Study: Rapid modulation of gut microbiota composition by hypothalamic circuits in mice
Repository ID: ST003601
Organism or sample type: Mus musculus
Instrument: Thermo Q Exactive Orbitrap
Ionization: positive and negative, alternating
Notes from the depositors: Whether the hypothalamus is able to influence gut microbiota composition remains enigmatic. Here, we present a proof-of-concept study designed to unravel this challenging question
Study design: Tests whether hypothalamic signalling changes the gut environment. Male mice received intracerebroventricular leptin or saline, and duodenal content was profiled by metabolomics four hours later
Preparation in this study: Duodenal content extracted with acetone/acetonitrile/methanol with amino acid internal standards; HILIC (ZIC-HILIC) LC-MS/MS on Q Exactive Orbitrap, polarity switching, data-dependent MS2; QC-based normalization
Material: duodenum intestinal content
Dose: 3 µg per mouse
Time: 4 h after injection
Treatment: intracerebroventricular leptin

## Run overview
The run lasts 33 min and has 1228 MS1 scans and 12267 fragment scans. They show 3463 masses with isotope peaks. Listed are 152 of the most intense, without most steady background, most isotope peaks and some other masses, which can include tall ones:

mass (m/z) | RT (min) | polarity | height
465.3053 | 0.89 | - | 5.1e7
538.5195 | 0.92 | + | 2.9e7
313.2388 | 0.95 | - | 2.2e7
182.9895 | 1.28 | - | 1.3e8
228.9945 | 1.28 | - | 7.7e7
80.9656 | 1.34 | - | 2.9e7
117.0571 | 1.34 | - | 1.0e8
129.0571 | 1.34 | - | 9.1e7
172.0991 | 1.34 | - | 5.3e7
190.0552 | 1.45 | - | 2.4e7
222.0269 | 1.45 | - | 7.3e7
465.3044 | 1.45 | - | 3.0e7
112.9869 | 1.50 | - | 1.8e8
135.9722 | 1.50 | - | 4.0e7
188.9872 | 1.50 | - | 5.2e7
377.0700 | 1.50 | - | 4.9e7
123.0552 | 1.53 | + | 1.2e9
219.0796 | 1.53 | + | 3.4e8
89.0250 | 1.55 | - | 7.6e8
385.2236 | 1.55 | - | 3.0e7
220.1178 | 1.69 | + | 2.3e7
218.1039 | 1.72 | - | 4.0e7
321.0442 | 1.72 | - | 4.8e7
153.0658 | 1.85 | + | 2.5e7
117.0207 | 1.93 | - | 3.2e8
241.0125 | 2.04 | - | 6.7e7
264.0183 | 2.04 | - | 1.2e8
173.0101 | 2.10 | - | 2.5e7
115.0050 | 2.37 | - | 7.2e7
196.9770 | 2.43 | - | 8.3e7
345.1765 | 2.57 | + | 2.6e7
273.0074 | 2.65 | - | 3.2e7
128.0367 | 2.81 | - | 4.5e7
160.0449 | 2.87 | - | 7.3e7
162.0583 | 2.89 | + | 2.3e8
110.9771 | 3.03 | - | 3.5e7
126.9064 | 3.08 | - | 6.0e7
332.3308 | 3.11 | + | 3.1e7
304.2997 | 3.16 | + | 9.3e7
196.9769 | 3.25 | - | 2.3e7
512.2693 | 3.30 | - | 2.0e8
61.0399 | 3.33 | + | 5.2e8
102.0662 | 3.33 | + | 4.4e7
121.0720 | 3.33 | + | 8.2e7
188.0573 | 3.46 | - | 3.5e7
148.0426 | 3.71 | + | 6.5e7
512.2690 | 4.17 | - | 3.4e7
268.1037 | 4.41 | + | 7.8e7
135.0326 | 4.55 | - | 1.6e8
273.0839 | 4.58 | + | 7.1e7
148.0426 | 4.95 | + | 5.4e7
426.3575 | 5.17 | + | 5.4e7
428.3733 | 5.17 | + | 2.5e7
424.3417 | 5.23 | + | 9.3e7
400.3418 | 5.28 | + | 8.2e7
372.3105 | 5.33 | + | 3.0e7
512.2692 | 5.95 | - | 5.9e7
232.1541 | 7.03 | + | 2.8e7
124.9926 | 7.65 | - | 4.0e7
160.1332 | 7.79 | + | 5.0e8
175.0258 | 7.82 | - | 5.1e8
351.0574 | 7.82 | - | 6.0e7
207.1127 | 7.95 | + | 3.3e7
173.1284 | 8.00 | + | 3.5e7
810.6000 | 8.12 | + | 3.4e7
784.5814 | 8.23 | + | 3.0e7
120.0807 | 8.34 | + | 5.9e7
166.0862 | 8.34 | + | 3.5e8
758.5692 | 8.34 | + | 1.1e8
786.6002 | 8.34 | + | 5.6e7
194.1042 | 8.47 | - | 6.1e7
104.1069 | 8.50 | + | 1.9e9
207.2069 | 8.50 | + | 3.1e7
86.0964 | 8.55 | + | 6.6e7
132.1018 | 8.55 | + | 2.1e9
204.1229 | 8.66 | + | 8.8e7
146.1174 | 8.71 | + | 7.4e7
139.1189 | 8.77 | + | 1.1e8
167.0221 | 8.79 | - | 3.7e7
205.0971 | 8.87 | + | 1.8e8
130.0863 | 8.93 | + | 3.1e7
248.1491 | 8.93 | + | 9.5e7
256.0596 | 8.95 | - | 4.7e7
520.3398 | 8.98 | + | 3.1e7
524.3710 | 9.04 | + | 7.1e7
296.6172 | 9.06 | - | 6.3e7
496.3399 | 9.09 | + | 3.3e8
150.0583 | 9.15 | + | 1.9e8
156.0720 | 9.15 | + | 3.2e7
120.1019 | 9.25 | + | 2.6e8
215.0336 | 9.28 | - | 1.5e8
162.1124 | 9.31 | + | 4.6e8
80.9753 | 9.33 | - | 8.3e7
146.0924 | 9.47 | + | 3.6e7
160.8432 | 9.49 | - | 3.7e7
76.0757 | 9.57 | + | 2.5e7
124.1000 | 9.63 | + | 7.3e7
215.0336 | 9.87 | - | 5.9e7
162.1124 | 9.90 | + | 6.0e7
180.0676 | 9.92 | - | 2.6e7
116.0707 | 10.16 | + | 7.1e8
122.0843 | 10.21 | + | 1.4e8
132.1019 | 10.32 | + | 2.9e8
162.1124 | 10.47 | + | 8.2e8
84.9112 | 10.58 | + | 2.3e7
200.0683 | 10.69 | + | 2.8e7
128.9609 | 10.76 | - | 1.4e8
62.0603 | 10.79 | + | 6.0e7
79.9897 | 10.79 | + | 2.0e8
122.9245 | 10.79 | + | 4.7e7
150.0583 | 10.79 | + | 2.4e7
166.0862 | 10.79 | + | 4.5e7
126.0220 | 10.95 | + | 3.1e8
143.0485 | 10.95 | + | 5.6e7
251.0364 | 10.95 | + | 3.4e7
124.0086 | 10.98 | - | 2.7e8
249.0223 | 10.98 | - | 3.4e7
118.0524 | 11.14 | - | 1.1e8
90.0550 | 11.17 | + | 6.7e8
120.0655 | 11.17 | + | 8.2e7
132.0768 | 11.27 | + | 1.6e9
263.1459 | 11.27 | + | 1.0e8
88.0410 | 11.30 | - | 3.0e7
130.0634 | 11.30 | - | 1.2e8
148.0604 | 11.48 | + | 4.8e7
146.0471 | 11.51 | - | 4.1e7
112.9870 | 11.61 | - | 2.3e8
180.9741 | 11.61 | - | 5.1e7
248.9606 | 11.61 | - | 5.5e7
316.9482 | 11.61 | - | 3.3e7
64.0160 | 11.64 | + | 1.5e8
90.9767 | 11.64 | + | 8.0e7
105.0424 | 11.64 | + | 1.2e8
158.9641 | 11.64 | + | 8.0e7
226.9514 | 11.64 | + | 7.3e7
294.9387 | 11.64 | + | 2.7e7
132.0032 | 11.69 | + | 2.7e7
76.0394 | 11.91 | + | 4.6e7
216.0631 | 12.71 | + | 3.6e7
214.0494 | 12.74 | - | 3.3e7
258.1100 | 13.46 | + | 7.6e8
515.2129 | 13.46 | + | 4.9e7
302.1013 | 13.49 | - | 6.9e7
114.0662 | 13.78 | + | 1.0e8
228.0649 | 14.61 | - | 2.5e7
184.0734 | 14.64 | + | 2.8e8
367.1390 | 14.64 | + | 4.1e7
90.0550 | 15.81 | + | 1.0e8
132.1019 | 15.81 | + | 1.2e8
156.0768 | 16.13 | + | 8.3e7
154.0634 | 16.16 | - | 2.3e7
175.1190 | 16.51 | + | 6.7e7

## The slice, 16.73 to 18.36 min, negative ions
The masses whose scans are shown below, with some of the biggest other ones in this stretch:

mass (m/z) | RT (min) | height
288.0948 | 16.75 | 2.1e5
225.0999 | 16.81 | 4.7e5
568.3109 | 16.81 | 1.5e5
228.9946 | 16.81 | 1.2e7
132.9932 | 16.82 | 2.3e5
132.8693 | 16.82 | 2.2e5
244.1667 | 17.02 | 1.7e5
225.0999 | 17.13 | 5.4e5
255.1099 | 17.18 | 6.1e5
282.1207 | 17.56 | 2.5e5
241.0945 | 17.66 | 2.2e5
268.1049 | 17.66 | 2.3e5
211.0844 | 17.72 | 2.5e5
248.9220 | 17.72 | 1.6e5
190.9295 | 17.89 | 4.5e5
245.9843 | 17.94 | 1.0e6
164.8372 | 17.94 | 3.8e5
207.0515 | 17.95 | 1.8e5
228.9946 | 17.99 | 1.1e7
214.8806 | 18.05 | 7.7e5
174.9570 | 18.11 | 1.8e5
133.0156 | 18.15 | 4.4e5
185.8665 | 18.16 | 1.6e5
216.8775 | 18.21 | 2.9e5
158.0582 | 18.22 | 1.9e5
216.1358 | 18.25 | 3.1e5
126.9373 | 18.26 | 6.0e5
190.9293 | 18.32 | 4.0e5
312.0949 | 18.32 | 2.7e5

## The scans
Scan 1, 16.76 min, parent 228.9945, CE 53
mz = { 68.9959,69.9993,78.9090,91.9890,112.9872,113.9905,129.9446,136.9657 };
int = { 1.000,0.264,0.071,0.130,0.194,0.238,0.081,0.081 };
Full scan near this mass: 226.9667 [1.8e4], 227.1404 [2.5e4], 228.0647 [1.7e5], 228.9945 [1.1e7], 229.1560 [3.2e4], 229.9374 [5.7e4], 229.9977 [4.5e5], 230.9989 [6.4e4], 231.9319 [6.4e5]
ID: Ion formula C4H3F6O4-; adduct and structure open. This scan alone may not settle the call.

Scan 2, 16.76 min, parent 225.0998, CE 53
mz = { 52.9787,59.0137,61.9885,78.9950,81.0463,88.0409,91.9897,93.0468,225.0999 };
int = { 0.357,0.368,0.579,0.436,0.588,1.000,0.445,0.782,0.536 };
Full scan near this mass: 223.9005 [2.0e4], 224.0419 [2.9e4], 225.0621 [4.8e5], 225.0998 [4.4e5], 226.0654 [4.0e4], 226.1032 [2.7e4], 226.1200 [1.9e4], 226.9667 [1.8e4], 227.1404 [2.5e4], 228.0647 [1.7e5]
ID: Fragments: 93.0468 C5H5N2-, 88.0409 C3H6NO2-, 81.0463 C4H5N2-. Ion formula probably C9H13N4O3-. Class: Carboxylic acids and derivatives. The spectrum may be mixed.

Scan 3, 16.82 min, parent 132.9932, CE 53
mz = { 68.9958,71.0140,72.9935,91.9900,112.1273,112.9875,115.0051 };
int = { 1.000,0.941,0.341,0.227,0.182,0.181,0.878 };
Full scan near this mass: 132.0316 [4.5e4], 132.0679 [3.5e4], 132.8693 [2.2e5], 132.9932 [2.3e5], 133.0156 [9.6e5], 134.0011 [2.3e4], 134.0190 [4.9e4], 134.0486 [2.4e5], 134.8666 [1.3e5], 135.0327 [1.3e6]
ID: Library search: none. Formula: undetermined. Fragments with one fitting formula: 71.0140 C3H3O2-. The spectrum may be mixed.

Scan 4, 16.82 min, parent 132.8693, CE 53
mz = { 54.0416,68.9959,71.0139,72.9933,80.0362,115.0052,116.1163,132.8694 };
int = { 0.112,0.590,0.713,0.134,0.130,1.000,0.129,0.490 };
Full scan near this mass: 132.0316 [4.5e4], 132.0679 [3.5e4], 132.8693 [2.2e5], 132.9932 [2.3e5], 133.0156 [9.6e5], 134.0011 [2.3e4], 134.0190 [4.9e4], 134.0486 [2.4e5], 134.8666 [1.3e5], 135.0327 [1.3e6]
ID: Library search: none. Formula: undetermined. The spectrum may be mixed.

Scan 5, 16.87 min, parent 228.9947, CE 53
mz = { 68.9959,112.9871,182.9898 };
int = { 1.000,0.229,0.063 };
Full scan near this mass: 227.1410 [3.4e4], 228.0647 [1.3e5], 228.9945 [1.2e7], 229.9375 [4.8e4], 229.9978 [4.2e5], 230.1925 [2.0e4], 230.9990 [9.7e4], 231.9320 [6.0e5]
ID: Assigned product ions: 182.9898 C3HF6O2-, 68.9959 CF3-. Ion formula probably C4H3F6O4-.

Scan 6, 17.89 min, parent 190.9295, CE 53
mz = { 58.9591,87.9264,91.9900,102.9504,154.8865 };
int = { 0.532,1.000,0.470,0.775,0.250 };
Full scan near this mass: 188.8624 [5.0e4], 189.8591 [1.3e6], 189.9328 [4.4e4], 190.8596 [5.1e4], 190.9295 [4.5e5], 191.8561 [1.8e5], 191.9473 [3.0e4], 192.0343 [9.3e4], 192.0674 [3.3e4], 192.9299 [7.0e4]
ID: Reads as inorganic or metal-containing ion.

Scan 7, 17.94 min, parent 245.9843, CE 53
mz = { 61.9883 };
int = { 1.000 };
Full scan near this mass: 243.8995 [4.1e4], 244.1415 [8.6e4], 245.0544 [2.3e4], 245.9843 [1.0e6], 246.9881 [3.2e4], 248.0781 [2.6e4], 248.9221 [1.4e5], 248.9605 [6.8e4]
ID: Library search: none. Tentative formulas, best first: C4H9NO7PS-, score 0.53.

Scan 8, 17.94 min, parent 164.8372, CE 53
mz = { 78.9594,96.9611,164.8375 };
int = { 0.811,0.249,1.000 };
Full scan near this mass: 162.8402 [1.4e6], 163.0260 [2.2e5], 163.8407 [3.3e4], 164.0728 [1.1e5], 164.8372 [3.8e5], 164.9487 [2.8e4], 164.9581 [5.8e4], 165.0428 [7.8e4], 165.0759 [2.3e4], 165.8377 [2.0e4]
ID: Reads as inorganic or metal-containing ion. This scan alone may not settle the call.

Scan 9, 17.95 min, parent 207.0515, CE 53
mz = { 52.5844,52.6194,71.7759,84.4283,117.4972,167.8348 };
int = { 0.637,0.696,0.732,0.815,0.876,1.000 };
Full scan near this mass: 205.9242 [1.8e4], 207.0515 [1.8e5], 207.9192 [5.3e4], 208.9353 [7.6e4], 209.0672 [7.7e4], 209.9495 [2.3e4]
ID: Ion formula probably C7H11O7-. This scan alone may not settle the call. Much of the strong signal is not assigned to this ion.

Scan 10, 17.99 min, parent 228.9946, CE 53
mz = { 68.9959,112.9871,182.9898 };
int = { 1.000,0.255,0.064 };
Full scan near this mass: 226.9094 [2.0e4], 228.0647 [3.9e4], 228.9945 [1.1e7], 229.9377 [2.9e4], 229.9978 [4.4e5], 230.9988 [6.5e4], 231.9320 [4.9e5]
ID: Fragments: 182.9898 C3HF6O2-, 68.9959 CF3-. Ion formula probably C4H3F6O4-.

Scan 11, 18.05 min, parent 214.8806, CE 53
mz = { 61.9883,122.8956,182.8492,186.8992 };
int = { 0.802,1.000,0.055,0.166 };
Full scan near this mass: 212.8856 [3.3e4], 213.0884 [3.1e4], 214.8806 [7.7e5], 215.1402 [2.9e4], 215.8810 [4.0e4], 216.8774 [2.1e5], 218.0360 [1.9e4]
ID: Reads as inorganic or metal-containing ion.

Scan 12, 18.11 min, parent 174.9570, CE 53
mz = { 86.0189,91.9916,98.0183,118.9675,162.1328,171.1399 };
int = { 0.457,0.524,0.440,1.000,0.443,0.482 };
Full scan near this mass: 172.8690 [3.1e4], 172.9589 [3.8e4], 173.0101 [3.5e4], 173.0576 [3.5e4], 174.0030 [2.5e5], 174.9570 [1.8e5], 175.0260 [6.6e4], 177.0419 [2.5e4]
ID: Reads as inorganic or metal-containing ion. This scan alone may not settle the call.

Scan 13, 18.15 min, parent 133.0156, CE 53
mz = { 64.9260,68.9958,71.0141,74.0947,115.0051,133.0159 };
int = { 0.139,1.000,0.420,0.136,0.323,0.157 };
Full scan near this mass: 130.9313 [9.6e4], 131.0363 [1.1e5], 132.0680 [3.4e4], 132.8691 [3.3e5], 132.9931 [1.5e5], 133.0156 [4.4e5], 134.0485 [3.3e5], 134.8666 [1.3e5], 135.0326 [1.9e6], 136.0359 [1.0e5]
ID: Ion formula probably C5HN4O-. This scan alone may not settle the call. Much of the strong signal is not assigned to this ion. The spectrum may be mixed.

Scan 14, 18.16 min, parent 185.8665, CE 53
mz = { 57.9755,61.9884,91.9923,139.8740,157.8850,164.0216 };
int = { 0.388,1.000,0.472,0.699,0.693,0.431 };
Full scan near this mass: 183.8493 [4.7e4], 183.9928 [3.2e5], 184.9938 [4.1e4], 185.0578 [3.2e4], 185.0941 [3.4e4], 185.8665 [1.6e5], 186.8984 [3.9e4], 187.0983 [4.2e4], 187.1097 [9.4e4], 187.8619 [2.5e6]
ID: Reads as inorganic or metal-containing ion. This scan alone may not settle the call.

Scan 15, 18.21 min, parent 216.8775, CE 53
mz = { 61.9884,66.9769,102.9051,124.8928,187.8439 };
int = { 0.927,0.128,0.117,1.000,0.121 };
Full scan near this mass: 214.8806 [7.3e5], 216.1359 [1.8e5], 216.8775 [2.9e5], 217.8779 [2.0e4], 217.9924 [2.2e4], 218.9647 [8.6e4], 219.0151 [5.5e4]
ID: Reads as inorganic or metal-containing ion.

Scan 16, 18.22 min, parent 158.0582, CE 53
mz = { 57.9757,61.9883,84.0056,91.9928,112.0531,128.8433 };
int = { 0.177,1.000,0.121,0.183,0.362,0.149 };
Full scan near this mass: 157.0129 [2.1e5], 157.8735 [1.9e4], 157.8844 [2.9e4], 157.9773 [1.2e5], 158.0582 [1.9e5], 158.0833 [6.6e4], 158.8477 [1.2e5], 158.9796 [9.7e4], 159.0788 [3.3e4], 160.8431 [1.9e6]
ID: Ion formula probably C3H13NO4P-. This scan alone may not settle the call. The spectrum may be mixed.

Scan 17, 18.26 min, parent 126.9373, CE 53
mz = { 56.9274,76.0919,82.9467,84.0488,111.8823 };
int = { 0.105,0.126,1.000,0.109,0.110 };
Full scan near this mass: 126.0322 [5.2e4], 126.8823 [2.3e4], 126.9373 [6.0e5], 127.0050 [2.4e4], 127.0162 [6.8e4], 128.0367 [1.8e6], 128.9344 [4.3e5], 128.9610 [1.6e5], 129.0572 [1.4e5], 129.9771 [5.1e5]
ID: Reads as inorganic or metal-containing ion.

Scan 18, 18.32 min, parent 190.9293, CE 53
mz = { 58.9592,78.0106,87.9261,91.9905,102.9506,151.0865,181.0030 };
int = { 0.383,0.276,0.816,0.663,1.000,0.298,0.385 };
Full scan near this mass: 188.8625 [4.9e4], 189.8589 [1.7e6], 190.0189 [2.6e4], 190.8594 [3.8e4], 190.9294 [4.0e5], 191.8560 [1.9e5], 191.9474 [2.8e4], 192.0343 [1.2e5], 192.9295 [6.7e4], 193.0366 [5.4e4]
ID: Reads as inorganic or metal-containing ion.

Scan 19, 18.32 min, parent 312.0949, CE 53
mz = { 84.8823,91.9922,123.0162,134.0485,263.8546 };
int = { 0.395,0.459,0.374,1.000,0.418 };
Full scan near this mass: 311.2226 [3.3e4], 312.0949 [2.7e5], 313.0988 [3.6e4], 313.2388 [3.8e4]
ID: Tentatively Adenosine, Nc1ncnc2c1ncn2C1OC(CO)C(O)C1O or a related isomer (C10H13N5O4, [M+HCOO]-).

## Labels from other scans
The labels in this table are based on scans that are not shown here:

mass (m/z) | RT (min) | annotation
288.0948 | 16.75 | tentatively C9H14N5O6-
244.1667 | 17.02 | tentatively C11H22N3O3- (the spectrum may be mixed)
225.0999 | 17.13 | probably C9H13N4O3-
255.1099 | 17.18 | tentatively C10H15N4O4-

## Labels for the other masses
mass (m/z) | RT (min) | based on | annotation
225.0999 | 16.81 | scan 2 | tentatively C9H13N4O3- (the spectrum may be mixed)
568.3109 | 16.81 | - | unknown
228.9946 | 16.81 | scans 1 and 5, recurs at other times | probably C4H3F6O4- (perhaps background, or a peak's tail)
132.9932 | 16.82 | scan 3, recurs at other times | unknown (perhaps background, or a peak's tail)
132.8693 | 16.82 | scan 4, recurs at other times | unknown (perhaps background, or a peak's tail)
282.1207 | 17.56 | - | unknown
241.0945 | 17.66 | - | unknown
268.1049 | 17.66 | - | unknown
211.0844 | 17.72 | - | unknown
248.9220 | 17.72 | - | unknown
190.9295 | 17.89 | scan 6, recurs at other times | probably an inorganic or metal-containing ion (perhaps background, or a peak's tail)
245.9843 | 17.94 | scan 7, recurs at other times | unknown (perhaps background, or a peak's tail)
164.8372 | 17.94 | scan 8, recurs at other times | probably an inorganic or metal-containing ion (perhaps background, or a peak's tail)
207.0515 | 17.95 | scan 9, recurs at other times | tentatively C7H11O7- (the spectrum may be mixed) (perhaps background, or a peak's tail)
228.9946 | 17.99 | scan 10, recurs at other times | tentatively C4H3F6O4- (perhaps background, or a peak's tail)
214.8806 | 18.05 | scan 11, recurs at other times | probably an inorganic or metal-containing ion (perhaps background, or a peak's tail)
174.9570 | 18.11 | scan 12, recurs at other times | probably an inorganic or metal-containing ion (perhaps background, or a peak's tail)
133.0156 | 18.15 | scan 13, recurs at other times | tentatively C5HN4O- (the spectrum may be mixed) (perhaps background, or a peak's tail)
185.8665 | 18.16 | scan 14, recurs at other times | probably an inorganic or metal-containing ion (perhaps background, or a peak's tail)
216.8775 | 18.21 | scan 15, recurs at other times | probably an inorganic or metal-containing ion (perhaps background, or a peak's tail)
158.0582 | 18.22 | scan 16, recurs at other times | tentatively C3H13NO4P- (the spectrum may be mixed) (perhaps background, or a peak's tail)
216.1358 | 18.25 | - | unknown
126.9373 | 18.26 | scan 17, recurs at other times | probably an inorganic or metal-containing ion (perhaps background, or a peak's tail)
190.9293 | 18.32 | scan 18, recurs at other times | probably an inorganic or metal-containing ion (perhaps background, or a peak's tail)
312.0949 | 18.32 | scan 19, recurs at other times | tentatively Adenosine or an isomer, C10H13N5O4 [M+HCOO]- (perhaps background, or a peak's tail)